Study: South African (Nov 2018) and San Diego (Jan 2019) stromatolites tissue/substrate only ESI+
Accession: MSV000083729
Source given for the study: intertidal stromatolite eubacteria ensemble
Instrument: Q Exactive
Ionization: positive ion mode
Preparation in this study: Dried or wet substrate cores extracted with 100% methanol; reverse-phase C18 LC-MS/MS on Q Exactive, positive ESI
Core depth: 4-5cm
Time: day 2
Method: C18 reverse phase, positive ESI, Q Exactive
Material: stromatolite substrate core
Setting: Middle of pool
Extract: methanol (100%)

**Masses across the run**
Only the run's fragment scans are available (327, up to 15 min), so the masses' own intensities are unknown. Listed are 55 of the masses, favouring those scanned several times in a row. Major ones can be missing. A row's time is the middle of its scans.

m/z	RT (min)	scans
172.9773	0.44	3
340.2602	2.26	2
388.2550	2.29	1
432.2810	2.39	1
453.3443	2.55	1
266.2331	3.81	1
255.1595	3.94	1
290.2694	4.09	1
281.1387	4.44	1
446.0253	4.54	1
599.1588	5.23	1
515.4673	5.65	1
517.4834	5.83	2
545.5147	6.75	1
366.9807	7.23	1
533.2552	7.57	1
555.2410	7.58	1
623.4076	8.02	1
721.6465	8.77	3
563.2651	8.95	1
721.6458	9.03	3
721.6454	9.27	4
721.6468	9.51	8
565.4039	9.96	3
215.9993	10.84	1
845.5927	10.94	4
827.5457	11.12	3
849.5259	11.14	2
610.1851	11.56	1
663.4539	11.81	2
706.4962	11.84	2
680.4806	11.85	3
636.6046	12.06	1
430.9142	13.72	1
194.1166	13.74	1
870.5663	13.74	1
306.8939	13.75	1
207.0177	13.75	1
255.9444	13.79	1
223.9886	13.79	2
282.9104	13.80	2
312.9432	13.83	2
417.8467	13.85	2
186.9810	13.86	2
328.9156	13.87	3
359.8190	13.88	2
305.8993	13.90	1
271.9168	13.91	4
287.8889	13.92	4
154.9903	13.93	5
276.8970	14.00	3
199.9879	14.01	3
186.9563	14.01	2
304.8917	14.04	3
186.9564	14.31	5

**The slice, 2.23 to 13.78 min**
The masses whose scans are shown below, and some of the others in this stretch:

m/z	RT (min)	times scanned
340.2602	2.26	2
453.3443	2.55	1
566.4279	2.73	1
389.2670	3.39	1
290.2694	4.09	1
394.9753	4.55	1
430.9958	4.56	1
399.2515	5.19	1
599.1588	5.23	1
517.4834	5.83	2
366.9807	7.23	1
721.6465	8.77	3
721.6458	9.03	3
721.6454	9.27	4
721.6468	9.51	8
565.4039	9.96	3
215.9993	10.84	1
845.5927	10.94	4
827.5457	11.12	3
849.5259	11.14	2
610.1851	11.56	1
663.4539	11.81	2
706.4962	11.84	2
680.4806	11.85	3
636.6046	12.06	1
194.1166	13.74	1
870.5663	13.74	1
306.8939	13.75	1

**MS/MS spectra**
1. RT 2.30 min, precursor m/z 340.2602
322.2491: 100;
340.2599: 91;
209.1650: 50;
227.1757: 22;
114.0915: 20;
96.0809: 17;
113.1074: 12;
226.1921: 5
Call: Likely O=C1CCCCCNC(=O)CCCCCNC(=O)CCCCCN1 (C18H33N3O3, [M+H]+). (p = 0.75). Likely class: Lactams.
Assigned peaks: 96.0809 C6H10N+; 113.1074 C6H13N2+; 114.0915 C6H12NO+; 209.1650 C12H21N2O+; 226.1921 C12H24N3O+; 227.1757 C12H23N2O2+; 322.2491 C18H32N3O2+ loss of H2O; 340.2599 C18H34N3O3+ precursor
Possible structures for C18H33N3O3 [M+H]+ (probability): O=C1CCCCCNC(=O)CCCCCNC(=O)CCCCCN1: 0.75; something else: 0.25

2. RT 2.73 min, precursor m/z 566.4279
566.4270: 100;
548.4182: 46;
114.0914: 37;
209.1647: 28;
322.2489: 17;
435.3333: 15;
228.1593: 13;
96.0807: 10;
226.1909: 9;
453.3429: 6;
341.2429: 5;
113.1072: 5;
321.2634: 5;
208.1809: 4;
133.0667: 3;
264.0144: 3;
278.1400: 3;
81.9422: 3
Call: [M+H]+ of C30H55N5O5; best candidate, uncertain: O=C1CCCCCNC(=O)CCCCCNC(=O)CCCCCNC(=O)CCCCCNC(=O)CCCCCN1. (p = 0.58).
Assigned peaks: 96.0807 C6H10N+; 113.1072 C6H13N2+; 114.0914 C6H12NO+; 208.1809 C12H22N3+; 209.1647 C12H21N2O+; 226.1909 C12H24N3O+; 228.1593 C12H22NO3+; 322.2489 C18H32N3O2+; 341.2429 C18H33N2O4+; 435.3333 C24H43N4O3+; 453.3429 C24H45N4O4+; 548.4182 C30H54N5O4+ loss of H2O; 566.4270 C30H56N5O5+ precursor
Possible structures for C30H55N5O5 [M+H]+ (probability): O=C1CCCCCNC(=O)CCCCCNC(=O)CCCCCNC(=O)CCCCCNC(=O)CCCCCN1: 0.58; something else: 0.42

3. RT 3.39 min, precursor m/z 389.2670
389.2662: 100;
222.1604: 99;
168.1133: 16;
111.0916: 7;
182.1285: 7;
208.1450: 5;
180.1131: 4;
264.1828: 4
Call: Best ion formula, uncertain: C20H33N6O2+. (p = 0.65).
Assigned peaks: 111.0916 C6H11N2+; 168.1133 C8H14N3O+; 180.1131 C9H14N3O+; 182.1285 C9H16N3O+; 208.1450 C11H18N3O+; 222.1604 C12H20N3O+; 264.1828 C13H22N5O+; 389.2662 C20H33N6O2+ precursor

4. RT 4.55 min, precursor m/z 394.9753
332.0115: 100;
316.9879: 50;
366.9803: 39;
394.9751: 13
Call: Mass differences fit CO to 366.9803. Candidate ion formulas, none certain: C14H13Cl2O7S+ 0.09. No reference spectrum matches.

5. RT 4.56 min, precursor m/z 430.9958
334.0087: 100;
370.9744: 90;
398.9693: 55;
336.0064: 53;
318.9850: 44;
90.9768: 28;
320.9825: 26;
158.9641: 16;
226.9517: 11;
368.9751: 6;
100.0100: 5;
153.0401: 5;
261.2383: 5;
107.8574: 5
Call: Reads as inorganic or metal-containing ion. (p = 0.65)

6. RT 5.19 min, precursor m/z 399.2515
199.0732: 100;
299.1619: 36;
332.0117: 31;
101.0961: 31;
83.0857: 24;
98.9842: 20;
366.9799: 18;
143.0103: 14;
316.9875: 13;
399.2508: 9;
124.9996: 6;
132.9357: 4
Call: Likely Tri(butoxyethyl)phosphate, CCCCOCCOP(=O)(OCCOCCCC)OCCOCCCC (C18H39O7P, [M+H]+). (p = 0.87).
Assigned peaks: 83.0857 C6H11+; 98.9842 H4O4P+; 101.0961 C6H13O+ (*CCOCCCC); 124.9996 C2H6O4P+; 143.0103 C2H8O5P+; 199.0732 C6H16O5P+; 299.1619 C12H28O6P+ (*OP(=O)(OCCOCCCC)OCCOCCCC); 399.2508 C18H40O7P+ precursor
Possible structures for C18H39O7P [M+H]+ (probability): Tri(butoxyethyl)phosphate, CCCCOCCOP(=O)(OCCOCCCC)OCCOCCCC: 0.87; something else: 0.13

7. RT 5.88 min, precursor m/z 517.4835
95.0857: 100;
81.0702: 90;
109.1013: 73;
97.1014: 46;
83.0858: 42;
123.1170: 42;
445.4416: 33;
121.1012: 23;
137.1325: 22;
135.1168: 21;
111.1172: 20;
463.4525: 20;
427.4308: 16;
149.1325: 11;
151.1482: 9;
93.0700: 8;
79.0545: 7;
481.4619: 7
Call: Ion C31H65O5+, likely [M+H]+ of C31H64O5; structure open. (p = 0.97). Likely class: Fatty Acyls.
Assigned peaks: 79.0545 C6H7+; 81.0702 C6H9+; 83.0858 C6H11+; 93.0700 C7H9+; 95.0857 C7H11+; 97.1014 C7H13+; 109.1013 C8H13+; 111.1172 C8H15+; 121.1012 C9H13+; 123.1170 C9H15+; 135.1168 C10H15+; 137.1325 C10H17+; 149.1325 C11H17+; 151.1482 C11H19+; 427.4308 C31H55+; 445.4416 C31H57O+; 463.4525 C31H59O2+ loss of 3 H2O; 481.4619 C31H61O3+ loss of 2 H2O

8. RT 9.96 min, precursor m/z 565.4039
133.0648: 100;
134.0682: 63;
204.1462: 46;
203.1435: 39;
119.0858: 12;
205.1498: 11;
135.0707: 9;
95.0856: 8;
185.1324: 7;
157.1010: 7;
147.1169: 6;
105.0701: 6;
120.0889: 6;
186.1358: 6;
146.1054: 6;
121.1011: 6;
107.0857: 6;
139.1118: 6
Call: Canthaxanthin (Euglenanone), CC(C=CC=C(C)C=CC1=C(C)C(=O)CCC1(C)C)=CC=CC=C(C)C=CC=C(C)C=CC1=C(C)C(=O)CCC1(C)C or a close isomer (C40H52O2, [M+H]+). (p = 0.99). Likely class: Prenol lipids.
Assigned peaks: 95.0856 C7H11+; 105.0701 C8H9+; 107.0857 C8H11+; 119.0858 C9H11+; 121.1011 C9H13+; 133.0648 C9H9O+; 139.1118 C9H15O+; 147.1169 C11H15+; 157.1010 C12H13+; 185.1324 C14H17+; 203.1435 C14H19O+
Possible structures for C40H52O2 [M+H]+ (probability): Canthaxanthin (Euglenanone), CC(C=CC=C(C)C=CC1=C(C)C(=O)CCC1(C)C)=CC=CC=C(C)C=CC=C(C)C=CC1=C(C)C(=O)CCC1(C)C: 0.22; CC(C=CC=C(C)C=CC1=CC(=O)C(C)CC1(C)C)=CC=CC=C(C)C=CC=C(C)C=CC1=C(C)C(=O)CCC1(C)C: 0.04; something else: 0.74

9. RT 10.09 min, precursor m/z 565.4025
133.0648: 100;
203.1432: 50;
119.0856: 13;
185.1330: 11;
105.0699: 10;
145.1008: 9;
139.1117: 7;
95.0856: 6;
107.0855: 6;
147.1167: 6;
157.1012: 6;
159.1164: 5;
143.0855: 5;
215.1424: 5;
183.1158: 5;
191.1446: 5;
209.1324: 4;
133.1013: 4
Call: Level 3: C40H52O2 | [M+H]+ | Canthaxanthin (Euglenanone) or isomer | CC(C=CC=C(C)C=CC1=C(C)C(=O)CCC1(C)C)=CC=CC=C(C)C=CC=C(C)C=CC1=C(C)C(=O)CCC1(C)C.
Assigned peaks: 95.0856 C7H11+; 119.0856 C9H11+; 133.0648 C9H9O+; 139.1117 C9H15O+; 145.1008 C11H13+; 157.1012 C12H13+; 159.1164 C12H15+; 185.1330 C14H17+; 203.1432 C14H19O+; 209.1324 C16H17+; 215.1424 C15H19O+

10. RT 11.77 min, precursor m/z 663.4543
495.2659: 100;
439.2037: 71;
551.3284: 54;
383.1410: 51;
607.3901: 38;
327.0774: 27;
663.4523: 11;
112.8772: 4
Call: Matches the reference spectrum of Tris(2,4-di-tert-butylphenyl)phosphate. Formula C42H63O4P, ion [M+H]+, structure CC(C)(C)c1ccc(OP(=O)(Oc2ccc(C(C)(C)C)cc2C(C)(C)C)Oc2ccc(C(C)(C)C)cc2C(C)(C)C)c(C(C)(C)C)c1. Stereochemistry is not determined. (Organic acids and derivatives / Organic phosphoric acids and derivatives).
Assigned peaks: 383.1410 C22H24O4P+; 439.2037 C26H32O4P+; 495.2659 C30H40O4P+; 551.3284 C34H48O4P+; 607.3901 C38H56O4P+ loss of C4H8; 663.4523 C42H64O4P+ precursor

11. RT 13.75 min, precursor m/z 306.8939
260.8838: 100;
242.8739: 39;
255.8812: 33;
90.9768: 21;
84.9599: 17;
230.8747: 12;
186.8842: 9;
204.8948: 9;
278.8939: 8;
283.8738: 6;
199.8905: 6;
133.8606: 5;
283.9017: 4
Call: Reads as inorganic or metal-containing ion. (p = 0.80)

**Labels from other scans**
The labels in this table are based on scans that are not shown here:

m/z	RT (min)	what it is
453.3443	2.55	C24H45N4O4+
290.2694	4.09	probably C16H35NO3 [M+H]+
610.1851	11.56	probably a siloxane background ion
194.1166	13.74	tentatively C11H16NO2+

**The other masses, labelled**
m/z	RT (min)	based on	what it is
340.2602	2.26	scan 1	likely O=C1CCCCCNC(=O)CCCCCNC(=O)CCCCCN1, C18H33N3O3 [M+H]+, usually a lab contaminant
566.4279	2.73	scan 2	tentatively O=C1CCCCCNC(=O)CCCCCNC(=O)CCCCCNC(=O)CCCCCNC(=O)CCCCCN1, C30H55N5O5 [M+H]+, usually a lab contaminant
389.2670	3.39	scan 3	tentatively C20H33N6O2+
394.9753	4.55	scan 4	unlabelled
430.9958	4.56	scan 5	probably an inorganic or metal-containing ion
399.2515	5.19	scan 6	likely Tri(butoxyethyl)phosphate, C18H39O7P [M+H]+, usually a lab contaminant
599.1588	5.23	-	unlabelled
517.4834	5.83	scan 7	probably C31H64O5 [M+H]+
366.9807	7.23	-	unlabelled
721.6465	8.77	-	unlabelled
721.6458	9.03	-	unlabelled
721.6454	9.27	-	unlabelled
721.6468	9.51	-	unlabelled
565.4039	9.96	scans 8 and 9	Canthaxanthin (Euglenanone) or an isomer, C40H52O2 [M+H]+
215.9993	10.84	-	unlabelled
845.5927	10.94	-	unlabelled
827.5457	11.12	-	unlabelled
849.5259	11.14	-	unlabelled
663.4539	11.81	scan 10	putatively Tris(2,4-di-tert-butylphenyl)phosphate, C42H63O4P [M+H]+, usually a lab contaminant
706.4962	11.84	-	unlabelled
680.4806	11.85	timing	probably [M+NH4]+ of the molecule that gives 663.4539 (putatively Tris(2,4-di-tert-butylphenyl)phosphate), usually a lab contaminant
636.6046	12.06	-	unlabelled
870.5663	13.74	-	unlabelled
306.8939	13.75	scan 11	probably an inorganic or metal-containing ion

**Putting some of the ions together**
- At 11.81 min, 2 masses probably come from one molecule, putatively Tris(2,4-di-tert-butylphenyl)phosphate (C42H63O4P), usually a lab contaminant: 663.4539 [M+H]+ and 680.4806 [M+NH4]+.